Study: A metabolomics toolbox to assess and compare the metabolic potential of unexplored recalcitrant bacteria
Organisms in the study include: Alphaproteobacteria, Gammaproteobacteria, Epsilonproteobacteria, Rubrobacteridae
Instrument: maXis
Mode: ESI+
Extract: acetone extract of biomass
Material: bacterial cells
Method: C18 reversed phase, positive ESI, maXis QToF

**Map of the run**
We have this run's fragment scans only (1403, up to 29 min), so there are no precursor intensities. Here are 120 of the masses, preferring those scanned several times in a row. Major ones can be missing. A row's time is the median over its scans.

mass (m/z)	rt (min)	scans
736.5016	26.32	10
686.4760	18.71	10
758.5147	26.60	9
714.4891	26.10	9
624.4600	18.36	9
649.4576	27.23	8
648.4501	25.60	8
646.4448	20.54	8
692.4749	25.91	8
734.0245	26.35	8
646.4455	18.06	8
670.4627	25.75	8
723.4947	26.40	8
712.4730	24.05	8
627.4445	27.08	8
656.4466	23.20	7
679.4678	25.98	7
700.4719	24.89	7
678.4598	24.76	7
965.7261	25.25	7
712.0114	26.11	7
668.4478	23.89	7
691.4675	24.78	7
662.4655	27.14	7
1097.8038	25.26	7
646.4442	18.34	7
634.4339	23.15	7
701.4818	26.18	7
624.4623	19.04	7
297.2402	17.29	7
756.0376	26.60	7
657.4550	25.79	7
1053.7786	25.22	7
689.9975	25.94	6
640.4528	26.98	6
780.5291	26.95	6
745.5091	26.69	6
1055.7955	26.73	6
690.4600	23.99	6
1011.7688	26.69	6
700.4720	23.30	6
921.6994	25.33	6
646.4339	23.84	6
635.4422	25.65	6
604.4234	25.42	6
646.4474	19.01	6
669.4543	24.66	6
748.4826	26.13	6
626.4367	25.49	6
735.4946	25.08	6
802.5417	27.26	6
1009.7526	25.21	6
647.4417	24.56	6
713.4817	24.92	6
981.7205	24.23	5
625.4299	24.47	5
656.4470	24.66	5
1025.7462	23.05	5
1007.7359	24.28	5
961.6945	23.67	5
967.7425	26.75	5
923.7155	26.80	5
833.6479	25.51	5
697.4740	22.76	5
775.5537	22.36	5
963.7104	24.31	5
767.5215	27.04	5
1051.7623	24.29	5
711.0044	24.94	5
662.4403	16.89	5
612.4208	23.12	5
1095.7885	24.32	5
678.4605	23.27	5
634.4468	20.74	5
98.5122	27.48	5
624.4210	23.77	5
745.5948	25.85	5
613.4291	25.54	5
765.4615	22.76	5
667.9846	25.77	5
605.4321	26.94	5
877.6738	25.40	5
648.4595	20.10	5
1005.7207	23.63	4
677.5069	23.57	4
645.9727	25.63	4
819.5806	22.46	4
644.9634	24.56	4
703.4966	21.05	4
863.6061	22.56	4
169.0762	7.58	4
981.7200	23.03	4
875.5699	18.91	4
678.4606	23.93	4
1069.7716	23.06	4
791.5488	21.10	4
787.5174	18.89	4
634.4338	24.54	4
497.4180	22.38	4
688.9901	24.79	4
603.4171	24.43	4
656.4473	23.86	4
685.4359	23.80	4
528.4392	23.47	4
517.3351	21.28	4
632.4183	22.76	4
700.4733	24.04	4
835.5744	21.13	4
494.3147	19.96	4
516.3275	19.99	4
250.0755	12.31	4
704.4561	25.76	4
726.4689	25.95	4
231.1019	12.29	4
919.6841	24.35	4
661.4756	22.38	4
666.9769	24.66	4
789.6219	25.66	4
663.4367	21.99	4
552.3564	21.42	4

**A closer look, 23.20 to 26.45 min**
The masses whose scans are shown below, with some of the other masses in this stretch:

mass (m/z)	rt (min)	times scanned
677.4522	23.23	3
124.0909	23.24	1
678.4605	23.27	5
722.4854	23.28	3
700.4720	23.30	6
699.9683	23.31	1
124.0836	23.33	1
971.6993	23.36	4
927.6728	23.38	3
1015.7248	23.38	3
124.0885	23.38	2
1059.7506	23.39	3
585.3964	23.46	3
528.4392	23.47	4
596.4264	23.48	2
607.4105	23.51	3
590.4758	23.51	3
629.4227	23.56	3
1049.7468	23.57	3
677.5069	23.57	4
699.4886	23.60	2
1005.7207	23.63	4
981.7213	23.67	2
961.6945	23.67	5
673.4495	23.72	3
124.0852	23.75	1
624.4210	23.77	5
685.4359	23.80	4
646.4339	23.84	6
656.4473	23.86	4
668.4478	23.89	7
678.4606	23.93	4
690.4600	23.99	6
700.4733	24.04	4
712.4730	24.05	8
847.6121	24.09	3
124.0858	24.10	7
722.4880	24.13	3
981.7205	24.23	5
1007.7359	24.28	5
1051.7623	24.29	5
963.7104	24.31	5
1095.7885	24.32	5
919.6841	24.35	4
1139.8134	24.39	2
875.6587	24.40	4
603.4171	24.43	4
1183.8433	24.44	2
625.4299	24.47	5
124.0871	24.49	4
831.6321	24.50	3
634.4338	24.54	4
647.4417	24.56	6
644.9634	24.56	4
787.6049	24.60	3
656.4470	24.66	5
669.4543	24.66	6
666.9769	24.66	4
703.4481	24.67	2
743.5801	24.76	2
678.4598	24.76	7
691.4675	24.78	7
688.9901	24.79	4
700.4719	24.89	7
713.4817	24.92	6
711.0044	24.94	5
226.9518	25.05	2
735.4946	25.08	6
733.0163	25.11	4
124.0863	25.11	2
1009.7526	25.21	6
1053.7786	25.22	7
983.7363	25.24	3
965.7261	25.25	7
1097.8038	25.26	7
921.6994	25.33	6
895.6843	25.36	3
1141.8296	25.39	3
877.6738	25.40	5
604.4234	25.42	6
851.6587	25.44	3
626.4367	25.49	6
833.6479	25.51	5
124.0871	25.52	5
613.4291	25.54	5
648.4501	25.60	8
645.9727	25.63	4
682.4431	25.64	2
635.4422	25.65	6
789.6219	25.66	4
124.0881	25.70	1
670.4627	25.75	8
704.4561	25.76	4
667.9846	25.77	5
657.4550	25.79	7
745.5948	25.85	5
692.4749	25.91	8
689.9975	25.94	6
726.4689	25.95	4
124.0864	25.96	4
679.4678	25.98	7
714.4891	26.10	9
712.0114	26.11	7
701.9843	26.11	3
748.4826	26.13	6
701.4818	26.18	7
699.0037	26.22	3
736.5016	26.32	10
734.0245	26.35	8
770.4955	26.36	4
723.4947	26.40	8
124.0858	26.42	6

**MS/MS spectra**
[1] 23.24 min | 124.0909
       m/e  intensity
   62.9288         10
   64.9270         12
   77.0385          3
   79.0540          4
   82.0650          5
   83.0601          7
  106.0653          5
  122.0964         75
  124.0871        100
Formula: undetermined. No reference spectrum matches.

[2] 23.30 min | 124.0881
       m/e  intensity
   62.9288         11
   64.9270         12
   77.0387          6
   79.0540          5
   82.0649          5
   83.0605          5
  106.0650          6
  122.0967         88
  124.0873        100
Fragments with one fitting formula: 83.0605 C4H7N2+, 82.0649 C5H8N+, 79.0540 C6H7+, 77.0387 C6H5+. Formula: undetermined. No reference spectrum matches.

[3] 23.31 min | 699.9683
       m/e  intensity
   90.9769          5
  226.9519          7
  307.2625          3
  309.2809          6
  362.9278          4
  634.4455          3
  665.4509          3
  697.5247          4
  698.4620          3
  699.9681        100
Reads as inorganic or metal-containing ion. A better scan would help confirm this. Confidence 0.75.

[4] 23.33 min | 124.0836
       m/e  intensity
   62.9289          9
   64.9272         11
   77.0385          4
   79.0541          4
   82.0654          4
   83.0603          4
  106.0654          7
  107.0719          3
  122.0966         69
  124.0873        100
Formula: undetermined. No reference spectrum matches.

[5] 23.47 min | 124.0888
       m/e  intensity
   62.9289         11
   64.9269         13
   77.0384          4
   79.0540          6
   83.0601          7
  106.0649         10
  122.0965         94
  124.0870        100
Fragments with one fitting formula: 79.0540 C6H7+. Formula: undetermined. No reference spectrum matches.

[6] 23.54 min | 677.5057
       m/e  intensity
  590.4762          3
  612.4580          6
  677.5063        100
[M+Na]+ of C37H70N2O7; a weak lead is CC(C)CCCCCCCCCCCC(=O)OC(CCCCCCCCCCCC(C)C)CC(=O)NCC(=O)NC(CO)C(=O)O or something close to it. A better scan would help confirm this. Confidence 0.59.

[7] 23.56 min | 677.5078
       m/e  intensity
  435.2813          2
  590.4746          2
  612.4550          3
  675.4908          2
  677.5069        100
Best ion formula, uncertain: C37H70N2NaO7+. A better scan would help confirm this.

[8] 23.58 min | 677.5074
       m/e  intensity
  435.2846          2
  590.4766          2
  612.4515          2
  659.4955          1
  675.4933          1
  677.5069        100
[M+Na]+ of C37H70N2O7; a weak lead is CC(C)CCCCCCCCCCCC(=O)OC(CCCCCCCCCCCC(C)C)CC(=O)NCC(=O)NC(CO)C(=O)O or something close to it. A better scan would help confirm this. Confidence 0.58.
Assigned peaks: m/z 677.5069 precursor | m/z 659.4955 C37H68N2NaO6+ (loss of H2O) | m/z 435.2846 C22H40N2NaO5+

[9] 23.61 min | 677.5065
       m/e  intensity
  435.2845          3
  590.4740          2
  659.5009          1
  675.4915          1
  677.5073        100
[M+Na]+ of C37H70N2O7; a weak lead is CC(C)CCCCCCCCCCCC(=O)OC(CCCCCCCCCCCC(C)C)CC(=O)NCC(=O)NC(CO)C(=O)O or something close to it. A better scan would help confirm this. Confidence 0.56.
Assigned peaks: m/z 677.5073 precursor | m/z 659.5009 C37H68N2NaO6+ (loss of H2O) | m/z 590.4740 C34H65NNaO5+ (loss of C3H5NO2) | m/z 435.2845 C22H40N2NaO5+

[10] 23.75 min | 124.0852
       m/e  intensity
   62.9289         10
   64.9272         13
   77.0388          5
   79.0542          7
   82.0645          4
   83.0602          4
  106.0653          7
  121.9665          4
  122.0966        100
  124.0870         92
Fragments with one fitting formula: 79.0542 C6H7+, 77.0388 C6H5+. Formula: undetermined. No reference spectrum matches.

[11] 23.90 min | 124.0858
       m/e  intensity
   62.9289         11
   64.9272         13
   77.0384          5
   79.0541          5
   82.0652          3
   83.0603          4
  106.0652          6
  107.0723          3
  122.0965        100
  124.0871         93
Fragments with one fitting formula: 79.0541 C6H7+, 77.0384 C6H5+. Formula: undetermined. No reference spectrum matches.

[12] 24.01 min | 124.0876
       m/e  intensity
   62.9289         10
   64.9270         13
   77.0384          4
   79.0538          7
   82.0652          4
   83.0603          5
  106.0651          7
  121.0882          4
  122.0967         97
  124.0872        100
Best ion formula, uncertain: C6H10N3+. The call may need more than this one scan.

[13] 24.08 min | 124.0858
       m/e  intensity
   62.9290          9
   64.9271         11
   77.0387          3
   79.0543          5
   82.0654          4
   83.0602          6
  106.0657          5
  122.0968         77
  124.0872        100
Fragments with one fitting formula: 83.0602 C4H7N2+, 82.0654 C5H8N+, 79.0543 C6H7+. Formula: undetermined. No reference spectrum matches.

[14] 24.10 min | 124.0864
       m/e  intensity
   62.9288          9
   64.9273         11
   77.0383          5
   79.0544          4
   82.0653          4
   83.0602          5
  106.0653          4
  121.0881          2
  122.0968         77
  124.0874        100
Best ion formula, uncertain: C6H10N3+.

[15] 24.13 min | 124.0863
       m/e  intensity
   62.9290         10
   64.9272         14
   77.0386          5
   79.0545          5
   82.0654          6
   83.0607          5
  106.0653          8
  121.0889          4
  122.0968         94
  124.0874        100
Best ion formula, uncertain: C6H10N3+. The call may need more than this one scan.

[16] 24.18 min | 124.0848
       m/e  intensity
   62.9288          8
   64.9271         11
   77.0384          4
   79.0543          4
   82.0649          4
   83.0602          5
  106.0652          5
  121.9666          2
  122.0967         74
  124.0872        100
Fragments with one fitting formula: 83.0602 C4H7N2+, 82.0649 C5H8N+. Formula: undetermined. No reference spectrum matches.

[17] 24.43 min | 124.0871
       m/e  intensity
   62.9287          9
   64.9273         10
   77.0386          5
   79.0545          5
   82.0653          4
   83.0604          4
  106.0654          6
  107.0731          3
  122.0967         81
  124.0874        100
Best ion formula, uncertain: C6H10N3+.

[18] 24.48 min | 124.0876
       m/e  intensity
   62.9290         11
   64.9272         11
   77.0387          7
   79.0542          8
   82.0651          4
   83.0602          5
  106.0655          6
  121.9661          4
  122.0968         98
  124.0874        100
Best ion formula, uncertain: C6H10N3+.

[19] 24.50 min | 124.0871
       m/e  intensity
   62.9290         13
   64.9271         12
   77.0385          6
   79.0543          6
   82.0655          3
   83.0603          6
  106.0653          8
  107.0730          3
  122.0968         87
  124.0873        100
Best ion formula, uncertain: C6H10N3+. The call may need more than this one scan.

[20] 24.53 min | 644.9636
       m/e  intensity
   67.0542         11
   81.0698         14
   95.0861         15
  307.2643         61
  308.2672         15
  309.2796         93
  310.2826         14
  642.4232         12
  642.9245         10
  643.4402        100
Fragments with one fitting formula: 95.0861 C7H11+, 81.0698 C6H9+, 67.0542 C5H7+. Formula: undetermined. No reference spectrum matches.

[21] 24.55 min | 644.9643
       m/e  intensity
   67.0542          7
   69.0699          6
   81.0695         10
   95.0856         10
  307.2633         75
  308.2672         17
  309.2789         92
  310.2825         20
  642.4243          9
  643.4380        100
Fragments with one fitting formula: 95.0856 C7H11+, 81.0695 C6H9+, 69.0699 C5H9+, 67.0542 C5H7+. Formula: undetermined. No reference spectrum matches.

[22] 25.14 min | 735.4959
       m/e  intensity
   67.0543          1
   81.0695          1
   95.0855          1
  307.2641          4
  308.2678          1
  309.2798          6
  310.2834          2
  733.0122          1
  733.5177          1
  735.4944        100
Fragments with one fitting formula: 95.0855 C7H11+, 81.0695 C6H9+, 67.0543 C5H7+. Formula: undetermined. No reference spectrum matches.

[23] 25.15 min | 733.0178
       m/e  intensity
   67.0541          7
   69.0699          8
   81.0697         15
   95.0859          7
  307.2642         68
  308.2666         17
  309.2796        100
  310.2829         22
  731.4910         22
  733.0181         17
Fragments with one fitting formula: 95.0859 C7H11+, 81.0697 C6H9+, 69.0699 C5H9+, 67.0541 C5H7+. Formula: undetermined. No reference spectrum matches.

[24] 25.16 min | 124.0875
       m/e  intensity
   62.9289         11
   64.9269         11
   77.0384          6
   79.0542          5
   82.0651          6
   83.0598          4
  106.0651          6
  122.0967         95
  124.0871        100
Best ion formula, uncertain: C6H10N3+.

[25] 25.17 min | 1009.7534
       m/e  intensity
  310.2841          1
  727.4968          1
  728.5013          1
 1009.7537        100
Likely formula C56H106O13 ([M+Na]+, ion C56H106NaO13+). A better scan would help confirm this. Confidence 0.70.
Structure candidates for C56H106O13 [M+Na]+, most likely first: CCCCCCCCC=CCCCCCCCC(=O)OCCOCCOCCOCCOCCOCCOCCOCCOCCOCCOC(=O)CCCCCCCC=CCCCCCCCC (in silico): 0.13 | not listed: 0.87

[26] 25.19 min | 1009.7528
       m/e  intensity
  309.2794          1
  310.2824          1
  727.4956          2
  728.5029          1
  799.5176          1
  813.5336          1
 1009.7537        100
Likely formula C56H106O13 ([M+Na]+, ion C56H106NaO13+). Confidence 0.75.
Assigned peaks: m/z 1009.7537 precursor | m/z 813.5336 C42H78NaO13+ (loss of C14H28) | m/z 799.5176 C41H76NaO13+ | m/z 309.2794 C20H37O2+
Structure candidates for C56H106O13 [M+Na]+, most likely first: CCCCCCCCC=CCCCCCCCC(=O)OCCOCCOCCOCCOCCOCCOCCOCCOCCOCCOC(=O)CCCCCCCC=CCCCCCCCC (in silico): 0.20 | not listed: 0.80

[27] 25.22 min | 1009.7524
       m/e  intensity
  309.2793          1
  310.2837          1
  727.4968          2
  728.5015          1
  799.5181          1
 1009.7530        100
Likely formula C56H106O13 ([M+Na]+, ion C56H106NaO13+). Confidence 0.75.
Assigned peaks: m/z 1009.7530 precursor | m/z 799.5181 C41H76NaO13+ | m/z 309.2793 C20H37O2+
Structure candidates for C56H106O13 [M+Na]+, most likely first: CCCCCCCCC=CCCCCCCCC(=O)OCCOCCOCCOCCOCCOCCOCCOCCOCCOCCOC(=O)CCCCCCCC=CCCCCCCCC (in silico): 0.20 | not listed: 0.80

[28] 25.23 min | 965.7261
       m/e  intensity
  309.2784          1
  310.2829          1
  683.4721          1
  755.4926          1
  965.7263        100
[M+Na]+ of C54H102O12; probably CCCCCCCCC=CCCCCCCCC(=O)OCCOCCOCCOCCOCCOCCOCCOCCOCCOC(=O)CCCCCCCC=CCCCCCCCC or a near isomer. Confidence 0.72.
Assigned peaks: m/z 965.7263 precursor | m/z 755.4926 C39H72NaO12+

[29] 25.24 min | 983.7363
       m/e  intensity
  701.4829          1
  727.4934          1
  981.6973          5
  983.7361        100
Best ion formula, uncertain: C54H104NaO13+. This ion alone may not settle the call.

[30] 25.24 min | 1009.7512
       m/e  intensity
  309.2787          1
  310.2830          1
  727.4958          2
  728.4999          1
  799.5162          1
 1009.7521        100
Likely formula C56H106O13 ([M+Na]+, ion C56H106NaO13+). Confidence 0.75.
Assigned peaks: m/z 1009.7521 precursor | m/z 799.5162 C41H76NaO13+
Structure candidates for C56H106O13 [M+Na]+, most likely first: CCCCCCCCC=CCCCCCCCC(=O)OCCOCCOCCOCCOCCOCCOCCOCCOCCOCCOC(=O)CCCCCCCC=CCCCCCCCC (in silico): 0.20 | not listed: 0.80

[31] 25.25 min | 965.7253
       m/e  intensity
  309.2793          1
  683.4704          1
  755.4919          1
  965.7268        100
[M+Na]+ of C54H102O12; probably CCCCCCCCC=CCCCCCCCC(=O)OCCOCCOCCOCCOCCOCCOCCOCCOCCOC(=O)CCCCCCCC=CCCCCCCCC or a near isomer. Confidence 0.72.
Assigned peaks: m/z 965.7268 precursor | m/z 755.4919 C39H72NaO12+ | m/z 309.2793 C20H37O2+

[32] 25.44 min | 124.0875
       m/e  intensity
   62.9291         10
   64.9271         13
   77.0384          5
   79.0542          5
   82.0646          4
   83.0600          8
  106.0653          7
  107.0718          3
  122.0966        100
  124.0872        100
Best ion formula, uncertain: C6H10N3+.

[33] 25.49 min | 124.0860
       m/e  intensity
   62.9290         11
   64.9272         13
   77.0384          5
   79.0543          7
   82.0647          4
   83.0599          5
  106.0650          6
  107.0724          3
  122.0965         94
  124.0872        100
Fragments with one fitting formula: 79.0543 C6H7+, 77.0384 C6H5+. Formula: undetermined. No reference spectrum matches.

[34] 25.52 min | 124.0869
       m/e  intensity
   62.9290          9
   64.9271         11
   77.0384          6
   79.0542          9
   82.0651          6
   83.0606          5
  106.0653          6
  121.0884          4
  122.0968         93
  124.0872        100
Best ion formula, uncertain: C6H10N3+.

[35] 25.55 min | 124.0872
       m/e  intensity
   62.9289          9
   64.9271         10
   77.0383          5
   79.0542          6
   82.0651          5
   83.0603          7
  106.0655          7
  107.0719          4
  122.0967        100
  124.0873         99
Best ion formula, uncertain: C6H10N3+.

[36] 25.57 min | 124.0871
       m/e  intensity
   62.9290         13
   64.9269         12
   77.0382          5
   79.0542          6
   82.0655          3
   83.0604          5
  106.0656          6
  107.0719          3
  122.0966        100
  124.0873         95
Best ion formula, uncertain: C6H10N3+.

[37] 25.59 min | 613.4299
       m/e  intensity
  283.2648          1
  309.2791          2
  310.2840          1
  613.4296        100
Likely formula C32H62O9 ([M+Na]+, ion C32H62NaO9+). A better scan would help confirm this. Confidence 0.73.
Assigned peaks: m/z 613.4296 precursor | m/z 309.2791 C20H37O2+ | m/z 283.2648 C18H35O2+
Structure candidates for C32H62O9 [M+Na]+, most likely first: CCCCCCCCC=CCCCCCCCC(=O)OCCOCCOCCOCCOCCOCCOCCO (in silico): 0.15 | not listed: 0.85

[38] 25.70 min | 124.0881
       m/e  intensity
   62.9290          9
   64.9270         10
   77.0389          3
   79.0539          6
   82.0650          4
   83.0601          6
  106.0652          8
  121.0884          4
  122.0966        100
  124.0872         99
Best ion formula, uncertain: C6H10N3+.

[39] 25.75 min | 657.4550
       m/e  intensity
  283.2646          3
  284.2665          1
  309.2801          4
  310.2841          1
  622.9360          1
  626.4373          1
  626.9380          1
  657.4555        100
[M+Na]+ of C34H66O10; probably CCCCCCCCC=CCCCCCCCC(=O)OCCOCCOCCOCCOCCOCCOCCOCCO or a near isomer. Confidence 0.70.
Assigned peaks: m/z 657.4555 precursor | m/z 309.2801 C20H37O2+ | m/z 283.2646 C18H35O2+

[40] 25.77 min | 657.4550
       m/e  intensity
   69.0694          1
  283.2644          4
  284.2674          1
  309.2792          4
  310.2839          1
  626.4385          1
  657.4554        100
[M+Na]+ of C34H66O10; probably CCCCCCCCC=CCCCCCCCC(=O)OCCOCCOCCOCCOCCOCCOCCOCCO or a near isomer. Confidence 0.71.
Assigned peaks: m/z 657.4554 precursor | m/z 309.2792 C20H37O2+ | m/z 283.2644 C18H35O2+ | m/z 69.0694 C5H9+

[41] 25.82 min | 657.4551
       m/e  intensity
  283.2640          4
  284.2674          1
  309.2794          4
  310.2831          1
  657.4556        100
[M+Na]+ of C34H66O10; probably CCCCCCCCC=CCCCCCCCC(=O)OCCOCCOCCOCCOCCOCCOCCOCCO or a near isomer. Confidence 0.71.
Assigned peaks: m/z 657.4556 precursor | m/z 309.2794 C20H37O2+ | m/z 283.2640 C18H35O2+

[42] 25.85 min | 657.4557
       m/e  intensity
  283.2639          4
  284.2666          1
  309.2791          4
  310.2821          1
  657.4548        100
[M+Na]+ of C34H66O10; probably CCCCCCCCC=CCCCCCCCC(=O)OCCOCCOCCOCCOCCOCCOCCOCCO or a near isomer. Confidence 0.71.
Assigned peaks: m/z 657.4548 precursor | m/z 309.2791 C20H37O2+ | m/z 283.2639 C18H35O2+

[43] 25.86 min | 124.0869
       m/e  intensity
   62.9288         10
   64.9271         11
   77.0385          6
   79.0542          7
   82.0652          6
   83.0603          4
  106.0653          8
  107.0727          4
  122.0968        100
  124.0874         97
Best ion formula, uncertain: C6H10N3+.

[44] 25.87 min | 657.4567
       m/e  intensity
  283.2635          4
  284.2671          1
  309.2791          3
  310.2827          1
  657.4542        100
[M+Na]+ of C34H66O10; probably CCCCCCCCC=CCCCCCCCC(=O)OCCOCCOCCOCCOCCOCCOCCOCCO or a near isomer. Confidence 0.71.
Assigned peaks: m/z 657.4542 precursor | m/z 309.2791 C20H37O2+ | m/z 283.2635 C18H35O2+

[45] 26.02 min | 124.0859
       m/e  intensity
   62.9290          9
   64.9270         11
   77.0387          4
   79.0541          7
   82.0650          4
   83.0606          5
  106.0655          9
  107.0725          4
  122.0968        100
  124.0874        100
Fragments with one fitting formula: 79.0541 C6H7+. Formula: undetermined. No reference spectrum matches.

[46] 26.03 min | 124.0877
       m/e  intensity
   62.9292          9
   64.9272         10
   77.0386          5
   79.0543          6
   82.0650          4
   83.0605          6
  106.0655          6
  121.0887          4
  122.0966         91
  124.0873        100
Best ion formula, uncertain: C6H10N3+.

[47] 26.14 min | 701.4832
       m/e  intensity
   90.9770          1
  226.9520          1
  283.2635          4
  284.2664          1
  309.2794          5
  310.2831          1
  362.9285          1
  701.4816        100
[M+Na]+ of C36H70O11; a weak lead is CCCCCCCCC=CCCCCCCCC(=O)OCCOCCOCCOCCOCCOCCOCCOCCOCCO or something close to it. Confidence 0.51.
Assigned peaks: m/z 701.4816 precursor | m/z 309.2794 C20H37O2+ | m/z 283.2635 C18H35O2+

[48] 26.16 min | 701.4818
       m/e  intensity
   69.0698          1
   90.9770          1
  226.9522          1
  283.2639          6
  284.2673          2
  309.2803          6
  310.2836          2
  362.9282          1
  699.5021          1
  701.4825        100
[M+Na]+ of C36H70O11; a weak lead is CCCCCCCCC=CCCCCCCCC(=O)OCCOCCOCCOCCOCCOCCOCCOCCOCCO or something close to it. Confidence 0.50.
Assigned peaks: m/z 701.4825 precursor | m/z 309.2803 C20H37O2+ | m/z 283.2639 C18H35O2+ | m/z 69.0698 C5H9+

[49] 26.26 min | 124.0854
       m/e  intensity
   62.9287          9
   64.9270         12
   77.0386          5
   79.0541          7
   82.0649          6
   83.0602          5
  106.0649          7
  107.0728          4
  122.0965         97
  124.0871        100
Fragments with one fitting formula: 83.0602 C4H7N2+, 82.0649 C5H8N+, 79.0541 C6H7+. Formula: undetermined. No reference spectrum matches.

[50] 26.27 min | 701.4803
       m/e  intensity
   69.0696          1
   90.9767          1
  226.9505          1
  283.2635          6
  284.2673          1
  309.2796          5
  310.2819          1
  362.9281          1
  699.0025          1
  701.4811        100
[M+Na]+ of C36H70O11; a weak lead is CCCCCCCCC=CCCCCCCCC(=O)OCCOCCOCCOCCOCCOCCOCCOCCOCCO or something close to it. Confidence 0.51.
Assigned peaks: m/z 701.4811 precursor | m/z 309.2796 C20H37O2+ | m/z 283.2635 C18H35O2+ | m/z 69.0696 C5H9+

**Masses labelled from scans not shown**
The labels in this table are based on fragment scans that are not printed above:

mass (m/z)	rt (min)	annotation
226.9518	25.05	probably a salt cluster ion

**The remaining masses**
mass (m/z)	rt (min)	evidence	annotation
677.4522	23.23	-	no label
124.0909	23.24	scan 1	no label
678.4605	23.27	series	probably a PEG-type polymer or detergent, one of a series 44.026 Da apart in neutral mass
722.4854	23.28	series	probably a PEG-type polymer or detergent, one of a series 44.026 Da apart in neutral mass
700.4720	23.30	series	probably a PEG-type polymer or detergent, one of a series 44.026 Da apart in neutral mass
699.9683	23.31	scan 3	probably an inorganic or metal-containing ion
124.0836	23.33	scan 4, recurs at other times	no label (perhaps background, or a peak's tail)
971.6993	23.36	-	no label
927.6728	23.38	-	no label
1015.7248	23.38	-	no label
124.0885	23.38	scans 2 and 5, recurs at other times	no label (perhaps background, or a peak's tail)
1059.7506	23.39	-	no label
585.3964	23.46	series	probably a PEG-type polymer or detergent, one of a series 44.026 Da apart in neutral mass
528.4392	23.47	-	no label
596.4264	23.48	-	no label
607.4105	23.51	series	probably a PEG-type polymer or detergent, one of a series 44.026 Da apart in neutral mass
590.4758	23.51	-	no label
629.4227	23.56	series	probably a PEG-type polymer or detergent, one of a series 44.026 Da apart in neutral mass
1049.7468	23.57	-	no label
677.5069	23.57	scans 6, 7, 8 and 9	tentatively CC(C)CCCCCCCCCCCC(=O)OC(CCCCCCCCCCCC(C)C)CC(=O)NCC(=O)NC(CO)C(=O)O or an isomer, C37H70N2O7 [M+Na]+
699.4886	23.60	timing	probably [M+2Na-H]+ of the molecule that gives 677.5069 (C37H70N2O7)
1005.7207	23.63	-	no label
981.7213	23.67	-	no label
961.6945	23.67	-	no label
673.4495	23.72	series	probably a PEG-type polymer or detergent, one of a series 44.026 Da apart in neutral mass
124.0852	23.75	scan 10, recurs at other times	no label (perhaps background, or a peak's tail)
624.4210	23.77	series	probably a PEG-type polymer or detergent, one of a series 44.026 Da apart in neutral mass
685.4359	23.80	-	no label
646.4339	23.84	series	probably a PEG-type polymer or detergent, one of a series 44.026 Da apart in neutral mass
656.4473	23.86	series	probably a PEG-type polymer or detergent, one of a series 44.026 Da apart in neutral mass
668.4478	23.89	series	probably a PEG-type polymer or detergent, one of a series 44.026 Da apart in neutral mass
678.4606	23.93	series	probably a PEG-type polymer or detergent, one of a series 44.026 Da apart in neutral mass
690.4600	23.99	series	probably a PEG-type polymer or detergent, one of a series 44.026 Da apart in neutral mass
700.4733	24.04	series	probably a PEG-type polymer or detergent, one of a series 44.026 Da apart in neutral mass
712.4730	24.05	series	probably a PEG-type polymer or detergent, one of a series 44.026 Da apart in neutral mass
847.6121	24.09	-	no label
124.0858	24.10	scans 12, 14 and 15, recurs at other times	tentatively C6H10N3+ (perhaps background, or a peak's tail)
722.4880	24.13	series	probably a PEG-type polymer or detergent, one of a series 44.026 Da apart in neutral mass
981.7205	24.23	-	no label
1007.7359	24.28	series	probably a PEG-type polymer or detergent, one of a series 44.026 Da apart in neutral mass
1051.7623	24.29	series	probably a PEG-type polymer or detergent, one of a series 44.026 Da apart in neutral mass
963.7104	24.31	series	probably a PEG-type polymer or detergent, one of a series 44.026 Da apart in neutral mass
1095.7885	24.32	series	probably a PEG-type polymer or detergent, one of a series 44.026 Da apart in neutral mass
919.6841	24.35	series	probably a PEG-type polymer or detergent, one of a series 44.026 Da apart in neutral mass
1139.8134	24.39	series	probably a PEG-type polymer or detergent, one of a series 44.026 Da apart in neutral mass
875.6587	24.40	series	probably a PEG-type polymer or detergent, one of a series 44.026 Da apart in neutral mass
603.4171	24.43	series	probably a PEG-type polymer or detergent, one of a series 44.026 Da apart in neutral mass
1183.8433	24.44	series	probably a PEG-type polymer or detergent, one of a series 44.026 Da apart in neutral mass
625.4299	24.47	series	probably a PEG-type polymer or detergent, one of a series 44.026 Da apart in neutral mass
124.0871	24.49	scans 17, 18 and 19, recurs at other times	tentatively C6H10N3+ (perhaps background, or a peak's tail)
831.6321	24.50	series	probably a PEG-type polymer or detergent, one of a series 44.026 Da apart in neutral mass
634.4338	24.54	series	probably a PEG-type polymer or detergent, one of a series 44.026 Da apart in neutral mass
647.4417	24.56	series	probably a PEG-type polymer or detergent, one of a series 44.026 Da apart in neutral mass
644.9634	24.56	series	probably a PEG-type polymer or detergent, one of a series 44.026 Da apart in neutral mass
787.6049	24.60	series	probably a PEG-type polymer or detergent, one of a series 44.026 Da apart in neutral mass
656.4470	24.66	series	probably a PEG-type polymer or detergent, one of a series 44.026 Da apart in neutral mass
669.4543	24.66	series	probably a PEG-type polymer or detergent, one of a series 44.026 Da apart in neutral mass
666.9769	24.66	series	probably a PEG-type polymer or detergent, one of a series 44.026 Da apart in neutral mass
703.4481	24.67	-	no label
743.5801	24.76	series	probably a PEG-type polymer or detergent, one of a series 44.026 Da apart in neutral mass
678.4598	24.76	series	probably a PEG-type polymer or detergent, one of a series 44.026 Da apart in neutral mass
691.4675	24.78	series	probably a PEG-type polymer or detergent, one of a series 44.026 Da apart in neutral mass
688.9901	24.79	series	probably a PEG-type polymer or detergent, one of a series 44.026 Da apart in neutral mass
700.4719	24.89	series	probably a PEG-type polymer or detergent, one of a series 44.026 Da apart in neutral mass
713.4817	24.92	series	probably a PEG-type polymer or detergent, one of a series 44.026 Da apart in neutral mass
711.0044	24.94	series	probably a PEG-type polymer or detergent, one of a series 44.026 Da apart in neutral mass
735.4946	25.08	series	probably a PEG-type polymer or detergent, one of a series 44.026 Da apart in neutral mass
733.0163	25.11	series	probably a PEG-type polymer or detergent, one of a series 44.026 Da apart in neutral mass
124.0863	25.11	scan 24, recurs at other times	tentatively C6H10N3+ (perhaps background, or a peak's tail)
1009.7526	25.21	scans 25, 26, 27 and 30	probably C56H106O13 [M+Na]+, in a PEG-type series, so probably a contaminant
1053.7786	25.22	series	probably a PEG-type polymer or detergent, one of a series 44.026 Da apart in neutral mass
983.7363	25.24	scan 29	tentatively C54H104NaO13+
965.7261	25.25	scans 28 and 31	likely CCCCCCCCC=CCCCCCCCC(=O)OCCOCCOCCOCCOCCOCCOCCOCCOCCOC(=O)CCCCCCCC=CCCCCCCCC or an isomer, C54H102O12 [M+Na]+, usually a lab contaminant
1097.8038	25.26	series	probably a PEG-type polymer or detergent, one of a series 44.026 Da apart in neutral mass
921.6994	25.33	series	probably a PEG-type polymer or detergent, one of a series 44.026 Da apart in neutral mass
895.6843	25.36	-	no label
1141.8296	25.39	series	probably a PEG-type polymer or detergent, one of a series 44.026 Da apart in neutral mass
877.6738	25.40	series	probably a PEG-type polymer or detergent, one of a series 44.026 Da apart in neutral mass
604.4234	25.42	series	probably a PEG-type polymer or detergent, one of a series 44.026 Da apart in neutral mass
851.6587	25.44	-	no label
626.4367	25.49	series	probably a PEG-type polymer or detergent, one of a series 44.026 Da apart in neutral mass
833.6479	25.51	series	probably a PEG-type polymer or detergent, one of a series 44.026 Da apart in neutral mass
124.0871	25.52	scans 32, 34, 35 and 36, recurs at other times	tentatively C6H10N3+ (perhaps background, or a peak's tail)
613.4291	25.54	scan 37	probably C32H62O9 [M+Na]+, in a PEG-type series, so probably a contaminant
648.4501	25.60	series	probably a PEG-type polymer or detergent, one of a series 44.026 Da apart in neutral mass
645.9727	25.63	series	probably a PEG-type polymer or detergent, one of a series 44.026 Da apart in neutral mass
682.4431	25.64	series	probably a PEG-type polymer or detergent, one of a series 44.026 Da apart in neutral mass
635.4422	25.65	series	probably a PEG-type polymer or detergent, one of a series 44.026 Da apart in neutral mass
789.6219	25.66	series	probably a PEG-type polymer or detergent, one of a series 44.026 Da apart in neutral mass
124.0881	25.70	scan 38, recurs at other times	tentatively C6H10N3+ (perhaps background, or a peak's tail)
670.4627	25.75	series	probably a PEG-type polymer or detergent, one of a series 44.026 Da apart in neutral mass
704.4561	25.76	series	probably a PEG-type polymer or detergent, one of a series 44.026 Da apart in neutral mass
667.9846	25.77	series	probably a PEG-type polymer or detergent, one of a series 44.026 Da apart in neutral mass
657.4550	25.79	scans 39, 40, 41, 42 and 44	likely CCCCCCCCC=CCCCCCCCC(=O)OCCOCCOCCOCCOCCOCCOCCOCCO or an isomer, C34H66O10 [M+Na]+, usually a lab contaminant
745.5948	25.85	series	probably a PEG-type polymer or detergent, one of a series 44.026 Da apart in neutral mass
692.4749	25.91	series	probably a PEG-type polymer or detergent, one of a series 44.026 Da apart in neutral mass
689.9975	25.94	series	probably a PEG-type polymer or detergent, one of a series 44.026 Da apart in neutral mass
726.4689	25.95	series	probably a PEG-type polymer or detergent, one of a series 44.026 Da apart in neutral mass
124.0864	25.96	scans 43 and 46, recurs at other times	tentatively C6H10N3+ (perhaps background, or a peak's tail)
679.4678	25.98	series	probably a PEG-type polymer or detergent, one of a series 44.026 Da apart in neutral mass
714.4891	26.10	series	probably a PEG-type polymer or detergent, one of a series 44.026 Da apart in neutral mass
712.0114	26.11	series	probably a PEG-type polymer or detergent, one of a series 44.026 Da apart in neutral mass
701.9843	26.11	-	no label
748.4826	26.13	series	probably a PEG-type polymer or detergent, one of a series 44.026 Da apart in neutral mass
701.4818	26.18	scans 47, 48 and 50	tentatively CCCCCCCCC=CCCCCCCCC(=O)OCCOCCOCCOCCOCCOCCOCCOCCOCCO or an isomer, C36H70O11 [M+Na]+, usually a lab contaminant
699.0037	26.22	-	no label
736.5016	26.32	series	probably a PEG-type polymer or detergent, one of a series 44.026 Da apart in neutral mass
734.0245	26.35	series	probably a PEG-type polymer or detergent, one of a series 44.026 Da apart in neutral mass
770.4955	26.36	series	probably a PEG-type polymer or detergent, one of a series 44.026 Da apart in neutral mass
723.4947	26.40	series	probably a PEG-type polymer or detergent, one of a series 44.026 Da apart in neutral mass
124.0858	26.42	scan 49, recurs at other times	no label (perhaps background, or a peak's tail)

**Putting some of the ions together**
- At 23.57 min, 2 masses probably come from one molecule, tentatively CC(C)CCCCCCCCCCCC(=O)OC(CCCCCCCCCCCC(C)C)CC(=O)NCC(=O)NC(CO)C(=O)O or an isomer (C37H70N2O7): 677.5069 [M+Na]+ and 699.4886 [M+2Na-H]+.